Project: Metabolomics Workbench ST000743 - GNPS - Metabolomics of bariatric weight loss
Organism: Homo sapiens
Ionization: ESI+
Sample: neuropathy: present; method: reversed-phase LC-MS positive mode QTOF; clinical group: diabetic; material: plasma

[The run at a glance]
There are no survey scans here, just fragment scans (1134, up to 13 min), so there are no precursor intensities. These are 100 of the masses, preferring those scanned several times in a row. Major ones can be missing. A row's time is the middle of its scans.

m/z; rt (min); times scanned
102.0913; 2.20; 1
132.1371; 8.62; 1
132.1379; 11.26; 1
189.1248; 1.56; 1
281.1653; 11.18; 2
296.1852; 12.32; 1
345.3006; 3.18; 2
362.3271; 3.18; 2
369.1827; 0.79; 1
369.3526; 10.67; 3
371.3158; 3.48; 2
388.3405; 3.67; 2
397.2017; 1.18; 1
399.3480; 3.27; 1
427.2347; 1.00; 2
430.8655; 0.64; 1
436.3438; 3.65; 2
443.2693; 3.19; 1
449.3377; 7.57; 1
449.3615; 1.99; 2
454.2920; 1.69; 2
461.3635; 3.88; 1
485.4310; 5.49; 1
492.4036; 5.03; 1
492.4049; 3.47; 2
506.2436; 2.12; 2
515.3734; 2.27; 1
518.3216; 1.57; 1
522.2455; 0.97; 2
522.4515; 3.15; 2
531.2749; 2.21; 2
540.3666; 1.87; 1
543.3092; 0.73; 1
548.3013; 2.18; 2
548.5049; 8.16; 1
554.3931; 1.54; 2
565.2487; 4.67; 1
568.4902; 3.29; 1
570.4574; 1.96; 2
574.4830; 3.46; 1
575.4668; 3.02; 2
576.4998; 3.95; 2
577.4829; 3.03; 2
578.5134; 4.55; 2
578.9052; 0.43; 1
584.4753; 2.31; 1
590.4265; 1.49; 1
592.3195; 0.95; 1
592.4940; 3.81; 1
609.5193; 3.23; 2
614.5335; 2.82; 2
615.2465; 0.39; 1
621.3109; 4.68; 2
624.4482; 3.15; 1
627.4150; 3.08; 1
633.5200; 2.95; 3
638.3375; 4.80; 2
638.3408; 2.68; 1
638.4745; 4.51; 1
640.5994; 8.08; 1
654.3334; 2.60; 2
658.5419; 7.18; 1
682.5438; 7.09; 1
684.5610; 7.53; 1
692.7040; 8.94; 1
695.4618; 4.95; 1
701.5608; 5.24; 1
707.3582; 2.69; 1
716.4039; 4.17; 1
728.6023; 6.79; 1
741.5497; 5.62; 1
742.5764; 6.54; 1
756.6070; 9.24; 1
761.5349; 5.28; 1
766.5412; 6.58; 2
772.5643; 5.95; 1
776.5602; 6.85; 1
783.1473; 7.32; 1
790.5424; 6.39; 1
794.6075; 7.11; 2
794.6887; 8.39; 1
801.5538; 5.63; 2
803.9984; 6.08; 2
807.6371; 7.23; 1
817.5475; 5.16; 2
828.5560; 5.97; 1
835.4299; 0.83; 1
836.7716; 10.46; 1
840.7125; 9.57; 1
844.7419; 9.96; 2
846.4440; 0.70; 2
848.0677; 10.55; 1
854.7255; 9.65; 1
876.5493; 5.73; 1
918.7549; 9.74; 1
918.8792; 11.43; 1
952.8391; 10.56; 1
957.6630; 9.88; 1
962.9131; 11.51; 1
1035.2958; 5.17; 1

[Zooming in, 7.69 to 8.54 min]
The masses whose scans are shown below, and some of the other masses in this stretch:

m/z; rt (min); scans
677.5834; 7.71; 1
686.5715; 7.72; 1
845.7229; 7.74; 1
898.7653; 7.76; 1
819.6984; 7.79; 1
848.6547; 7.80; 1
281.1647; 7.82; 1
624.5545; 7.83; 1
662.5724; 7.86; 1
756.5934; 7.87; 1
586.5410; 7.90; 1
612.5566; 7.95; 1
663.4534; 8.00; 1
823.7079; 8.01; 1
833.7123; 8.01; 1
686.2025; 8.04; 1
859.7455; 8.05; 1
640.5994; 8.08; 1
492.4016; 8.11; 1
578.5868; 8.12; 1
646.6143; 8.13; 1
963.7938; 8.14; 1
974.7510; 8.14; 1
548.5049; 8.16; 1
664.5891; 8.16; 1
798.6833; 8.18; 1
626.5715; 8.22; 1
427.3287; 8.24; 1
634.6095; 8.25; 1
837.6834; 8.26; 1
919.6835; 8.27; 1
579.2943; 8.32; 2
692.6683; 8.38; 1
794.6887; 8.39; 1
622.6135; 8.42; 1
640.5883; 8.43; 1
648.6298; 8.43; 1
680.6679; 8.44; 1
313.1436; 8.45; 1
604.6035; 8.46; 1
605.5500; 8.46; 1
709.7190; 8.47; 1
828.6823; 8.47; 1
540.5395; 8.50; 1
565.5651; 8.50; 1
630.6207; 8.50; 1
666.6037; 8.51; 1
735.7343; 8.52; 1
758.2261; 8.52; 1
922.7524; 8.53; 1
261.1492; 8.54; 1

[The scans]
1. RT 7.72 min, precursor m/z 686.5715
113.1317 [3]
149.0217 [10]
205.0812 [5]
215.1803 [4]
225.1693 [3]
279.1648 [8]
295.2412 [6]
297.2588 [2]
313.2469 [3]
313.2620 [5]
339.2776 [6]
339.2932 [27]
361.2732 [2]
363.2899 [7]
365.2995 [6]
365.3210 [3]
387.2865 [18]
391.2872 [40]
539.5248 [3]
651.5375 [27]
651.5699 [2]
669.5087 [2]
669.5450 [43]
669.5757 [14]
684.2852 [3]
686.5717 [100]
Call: Ion formula probably C43H76NO5+. Likely class: Glycerolipids.
Peaks: m/z 113.1317 C8H17+; m/z 215.1803 C16H23+; m/z 295.2412 C22H31+; m/z 297.2588 C22H33+; m/z 339.2932 C24H37N+•; m/z 361.2732 C23H37O3+; m/z 363.2899 C23H39O3+; m/z 365.3210 C27H41+; m/z 651.5375 C43H71O4+ (loss of H2O + NH3); m/z 669.5450 C43H73O5+ (loss of NH3); m/z 686.5717 precursor

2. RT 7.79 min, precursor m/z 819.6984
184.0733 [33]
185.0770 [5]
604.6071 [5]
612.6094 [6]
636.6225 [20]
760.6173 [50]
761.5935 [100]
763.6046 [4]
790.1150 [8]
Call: Ion formula probably C46H96N2O7P+.
Peaks: m/z 184.0733 C5H15NO4P+; m/z 760.6173 C43H87NO7P+ (loss of C3H9N)

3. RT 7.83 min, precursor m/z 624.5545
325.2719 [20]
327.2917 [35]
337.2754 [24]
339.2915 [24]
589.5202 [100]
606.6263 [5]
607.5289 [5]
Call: Composition C38H74NO5+; not identified further. Likely class: Glycerolipids.
Peaks: m/z 325.2719 C20H37O3+; m/z 327.2917 C23H37N+•; m/z 337.2754 C21H37O3+; m/z 589.5202 C38H69O4+ (loss of H2O + NH3); m/z 607.5289 C38H71O5+ (loss of NH3)

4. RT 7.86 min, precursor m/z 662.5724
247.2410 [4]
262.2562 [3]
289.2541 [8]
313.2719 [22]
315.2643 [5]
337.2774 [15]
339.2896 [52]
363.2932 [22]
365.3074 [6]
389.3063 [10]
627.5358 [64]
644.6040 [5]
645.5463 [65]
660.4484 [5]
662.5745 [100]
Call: Composition C41H76NO5+; not identified further. Likely class: Glycerolipids.
Peaks: m/z 247.2410 C18H31+; m/z 289.2541 C20H33O+; m/z 313.2719 C19H37O3+; m/z 337.2774 C24H35N+•; m/z 339.2896 C21H39O3+; m/z 363.2932 C26H37N+•; m/z 365.3074 C23H41O3+; m/z 389.3063 C25H41O3+; m/z 627.5358 C41H71O4+ (loss of H2O + NH3); m/z 645.5463 C41H73O5+ (loss of NH3); m/z 662.5745 precursor

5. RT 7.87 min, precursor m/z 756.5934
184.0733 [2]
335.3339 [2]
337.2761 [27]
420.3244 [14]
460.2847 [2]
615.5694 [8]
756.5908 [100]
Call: Composition C43H83NO7P+; not identified further. Likely class: Glycerophospholipids.
Peaks: m/z 184.0733 C5H15NO4P+; m/z 420.3244 C22H47NO4P+; m/z 460.2847 C23H43NO6P+; m/z 615.5694 C41H75O3+ (loss of C2H8NO4P); m/z 756.5908 precursor

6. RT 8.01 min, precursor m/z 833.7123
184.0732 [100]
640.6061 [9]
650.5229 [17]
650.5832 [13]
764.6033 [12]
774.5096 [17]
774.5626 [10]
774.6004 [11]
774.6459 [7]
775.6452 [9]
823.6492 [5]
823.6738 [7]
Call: Likely formula C47H97N2O7P ([M+H]+, ion C47H98N2O7P+).
Peaks: m/z 184.0732 C5H15NO4P+; m/z 650.5832 C37H81NO5P+ (loss of C10H17NO2)

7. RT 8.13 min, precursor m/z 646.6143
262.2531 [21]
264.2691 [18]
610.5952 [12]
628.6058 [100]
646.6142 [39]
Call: Composition C42H80NO3+; not identified further. Likely class: Sphingolipids.
Peaks: m/z 262.2531 C18H32N+; m/z 264.2691 C18H34N+; m/z 610.5952 C42H76NO+ (loss of 2 H2O); m/z 628.6058 C42H78NO2+ (loss of H2O); m/z 646.6142 precursor

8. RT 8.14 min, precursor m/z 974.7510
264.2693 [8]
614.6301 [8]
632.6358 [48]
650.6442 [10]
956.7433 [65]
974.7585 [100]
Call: Best formula C54H103NO13 as [M+H]+; not identified further.
Peaks: m/z 264.2693 C18H34N+; m/z 632.6358 C42H82NO2+; m/z 650.6442 C42H84NO3+; m/z 956.7433 C54H102NO12+ (loss of H2O); m/z 974.7585 precursor

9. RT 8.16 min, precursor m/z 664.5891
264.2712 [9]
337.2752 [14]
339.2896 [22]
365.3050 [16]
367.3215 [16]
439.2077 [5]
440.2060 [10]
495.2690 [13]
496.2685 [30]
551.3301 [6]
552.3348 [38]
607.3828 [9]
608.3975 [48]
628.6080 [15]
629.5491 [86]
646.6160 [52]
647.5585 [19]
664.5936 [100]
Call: Fragments are those of a diacylglycerol. Mass fits DG 38:3, C41H74O5, as [M+NH4]+.
Peaks: m/z 337.2752 C21H37O3+; m/z 339.2896 C21H39O3+; m/z 365.3050 C23H41O3+; m/z 367.3215 C23H43O3+; m/z 629.5491 C41H73O4+ (loss of H2O + NH3); m/z 647.5585 C41H75O5+ (loss of NH3); m/z 664.5936 precursor

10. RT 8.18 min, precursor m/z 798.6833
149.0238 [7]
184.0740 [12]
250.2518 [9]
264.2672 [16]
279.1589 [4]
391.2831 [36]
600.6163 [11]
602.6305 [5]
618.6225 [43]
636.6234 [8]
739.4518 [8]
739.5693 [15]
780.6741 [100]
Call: Likely formula C47H91NO8 ([M+H]+, ion C47H92NO8+). Likely class: Sphingolipids.
Peaks: m/z 149.0238 C8H5O3+; m/z 250.2518 C17H32N+; m/z 264.2672 C18H34N+; m/z 279.1589 C16H23O4+; m/z 391.2831 C24H39O4+; m/z 780.6741 C47H90NO7+ (loss of H2O)

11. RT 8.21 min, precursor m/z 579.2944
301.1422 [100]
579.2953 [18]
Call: Ion formula probably C32H44NaO8+. A better scan would help confirm this.

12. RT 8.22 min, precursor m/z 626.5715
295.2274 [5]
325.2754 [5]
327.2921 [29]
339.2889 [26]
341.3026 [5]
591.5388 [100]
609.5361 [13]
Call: Composition C38H76NO5+; not identified further.

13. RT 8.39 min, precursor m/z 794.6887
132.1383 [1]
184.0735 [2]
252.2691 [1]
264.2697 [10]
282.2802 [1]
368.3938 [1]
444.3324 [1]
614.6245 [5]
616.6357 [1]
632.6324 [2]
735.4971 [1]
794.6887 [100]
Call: Likely formula C48H93NO8 ([M+H-H2O]+, ion C48H92NO7+). Likely class: Sphingolipids.
Peaks: m/z 132.1383 C7H18NO+; m/z 252.2691 C17H34N+; m/z 264.2697 C18H34N+; m/z 282.2802 C18H36NO+; m/z 444.3324 C24H46NO6+; m/z 614.6245 C42H80NO+ (loss of C6H12O6); m/z 616.6357 C42H82NO+ (loss of C6H10O6); m/z 632.6324 C42H82NO2+ (loss of C6H10O5); m/z 794.6887 precursor

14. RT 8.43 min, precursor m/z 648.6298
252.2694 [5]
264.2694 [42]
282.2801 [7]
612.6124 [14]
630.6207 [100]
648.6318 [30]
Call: Fragments are those of a ceramide. Mass fits Cer 18:1;O2/24:1, C42H81NO3, as [M+H]+.
Peaks: m/z 252.2694 C17H34N+; m/z 264.2694 C18H34N+; m/z 282.2801 C18H36NO+; m/z 630.6207 C42H80NO2+ (loss of H2O); m/z 648.6318 precursor

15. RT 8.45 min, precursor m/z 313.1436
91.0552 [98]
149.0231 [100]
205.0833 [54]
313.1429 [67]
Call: Likely Benzyl butyl phthalate, CCCCOC(=O)c1ccccc1C(=O)OCc1ccccc1 or a close isomer (C19H20O4, [M+H]+). Likely class: Benzene and substituted derivatives.
Chance of each structure for C19H20O4 [M+H]+: Benzyl butyl phthalate, CCCCOC(=O)c1ccccc1C(=O)OCc1ccccc1, p=0.45; something else, p=0.55
Peaks: m/z 91.0552 C7H7+; m/z 149.0231 C8H5O3+ (loss of C11H16O); m/z 313.1429 precursor

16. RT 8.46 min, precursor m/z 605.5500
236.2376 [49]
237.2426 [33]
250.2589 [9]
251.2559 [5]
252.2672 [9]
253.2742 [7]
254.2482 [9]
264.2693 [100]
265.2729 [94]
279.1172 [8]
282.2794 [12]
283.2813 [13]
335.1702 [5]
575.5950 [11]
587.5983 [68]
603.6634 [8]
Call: Ion formula probably C39H73O4+. This ion alone may not settle the call.

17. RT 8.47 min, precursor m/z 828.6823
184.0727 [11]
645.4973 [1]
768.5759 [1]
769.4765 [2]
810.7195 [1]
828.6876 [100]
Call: Lipid: PC O-40:2 (C48H94NO7P, [M+H]+).
Peaks: m/z 184.0727 C5H15NO4P+; m/z 828.6876 precursor

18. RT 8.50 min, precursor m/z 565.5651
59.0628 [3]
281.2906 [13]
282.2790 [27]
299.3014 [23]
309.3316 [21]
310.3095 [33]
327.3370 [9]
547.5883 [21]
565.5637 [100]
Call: Ion formula probably C36H73N2O2+. This spectrum alone may not be enough to confirm it.

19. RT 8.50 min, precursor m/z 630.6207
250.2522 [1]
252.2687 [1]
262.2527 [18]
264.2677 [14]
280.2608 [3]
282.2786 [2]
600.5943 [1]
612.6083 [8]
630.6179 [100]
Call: Comes out with scan 14, and together they fit one molecule, C42H81NO3, as [M+H]+ there and [M+H-H2O]+ here. That would make the ion C42H80NO2+.
Peaks: m/z 250.2522 C17H32N+; m/z 252.2687 C17H34N+; m/z 262.2527 C18H32N+; m/z 264.2677 C18H34N+; m/z 282.2786 C18H36NO+; m/z 612.6083 C42H78NO+ (loss of H2O)

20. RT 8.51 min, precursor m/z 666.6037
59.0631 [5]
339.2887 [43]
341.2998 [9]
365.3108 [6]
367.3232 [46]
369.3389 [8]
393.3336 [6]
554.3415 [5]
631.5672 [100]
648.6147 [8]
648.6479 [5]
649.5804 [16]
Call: Lipid: DG 18:1_20:1 (C41H76O5, [M+NH4]+). Double-bond positions are not determined.
Peaks: m/z 339.2887 C21H39O3+; m/z 631.5672 C41H75O4+ (loss of H2O + NH3); m/z 649.5804 C41H77O5+ (loss of NH3)

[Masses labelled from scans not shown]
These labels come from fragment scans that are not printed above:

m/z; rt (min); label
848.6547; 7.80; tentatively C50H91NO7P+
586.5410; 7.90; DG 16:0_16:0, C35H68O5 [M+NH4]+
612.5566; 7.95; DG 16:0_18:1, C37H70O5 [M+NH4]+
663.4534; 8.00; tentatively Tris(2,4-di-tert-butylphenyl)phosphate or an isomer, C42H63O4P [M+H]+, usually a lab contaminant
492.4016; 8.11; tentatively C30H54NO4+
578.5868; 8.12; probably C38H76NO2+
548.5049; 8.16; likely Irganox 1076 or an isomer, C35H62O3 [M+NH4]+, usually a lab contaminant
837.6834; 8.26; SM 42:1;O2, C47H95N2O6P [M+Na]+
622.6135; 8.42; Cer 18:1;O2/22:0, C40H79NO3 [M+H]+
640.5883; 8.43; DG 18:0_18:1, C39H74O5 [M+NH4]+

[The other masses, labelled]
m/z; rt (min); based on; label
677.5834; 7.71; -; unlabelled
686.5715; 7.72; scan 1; tentatively C43H76NO5+
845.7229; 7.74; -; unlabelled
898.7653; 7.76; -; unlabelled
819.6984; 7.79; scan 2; tentatively C46H96N2O7P+
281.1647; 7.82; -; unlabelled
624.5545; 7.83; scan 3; C38H74NO5+
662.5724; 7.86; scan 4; C41H76NO5+
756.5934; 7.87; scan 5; C43H83NO7P+
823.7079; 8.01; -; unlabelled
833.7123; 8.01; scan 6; probably C47H97N2O7P [M+H]+
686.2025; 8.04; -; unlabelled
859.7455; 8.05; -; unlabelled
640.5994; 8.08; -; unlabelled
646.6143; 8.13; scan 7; C42H80NO3+
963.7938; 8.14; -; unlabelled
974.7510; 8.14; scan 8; probably C54H103NO13 [M+H]+
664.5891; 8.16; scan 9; DG 38:3, C41H74O5 [M+NH4]+
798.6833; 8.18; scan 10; probably C47H91NO8 [M+H]+
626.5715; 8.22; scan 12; probably C38H76NO5+
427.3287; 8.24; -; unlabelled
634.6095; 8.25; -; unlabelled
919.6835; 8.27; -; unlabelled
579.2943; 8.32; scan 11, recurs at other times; tentatively C32H44NaO8+ (perhaps background, or a peak's tail)
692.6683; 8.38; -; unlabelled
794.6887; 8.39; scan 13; probably C48H93NO8 [M+H-H2O]+
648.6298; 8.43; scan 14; Cer 18:1;O2/24:1, C42H81NO3 [M+H]+
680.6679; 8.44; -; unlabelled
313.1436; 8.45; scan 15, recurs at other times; likely Benzyl butyl phthalate or an isomer, C19H20O4 [M+H]+, usually a lab contaminant (perhaps background, or a peak's tail)
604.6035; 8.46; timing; probably [M+H-H2O]+ of the molecule that gives 622.6135 (Cer 18:1;O2/22:0)
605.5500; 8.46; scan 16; tentatively C39H73O4+
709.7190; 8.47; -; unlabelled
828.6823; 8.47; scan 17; PC O-40:2, C48H94NO7P [M+H]+
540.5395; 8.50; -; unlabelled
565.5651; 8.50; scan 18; tentatively C36H73N2O2+
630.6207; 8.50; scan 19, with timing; probably [M+H-H2O]+ of the molecule that gives 648.6298 (Cer 18:1;O2/24:1)
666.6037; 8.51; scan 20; DG 18:1_20:1, C41H76O5 [M+NH4]+
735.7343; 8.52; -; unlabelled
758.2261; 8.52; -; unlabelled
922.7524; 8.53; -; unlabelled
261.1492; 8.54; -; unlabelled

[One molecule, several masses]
- At 8.42 min, 2 masses probably come from one molecule, Cer 18:1;O2/22:0 (C40H79NO3): 622.6135 [M+H]+ and 604.6035 [M+H-H2O]+.
- At 8.43 min, 2 masses probably come from one molecule, Cer 18:1;O2/24:1 (C42H81NO3): 648.6298 [M+H]+ and 630.6207 [M+H-H2O]+.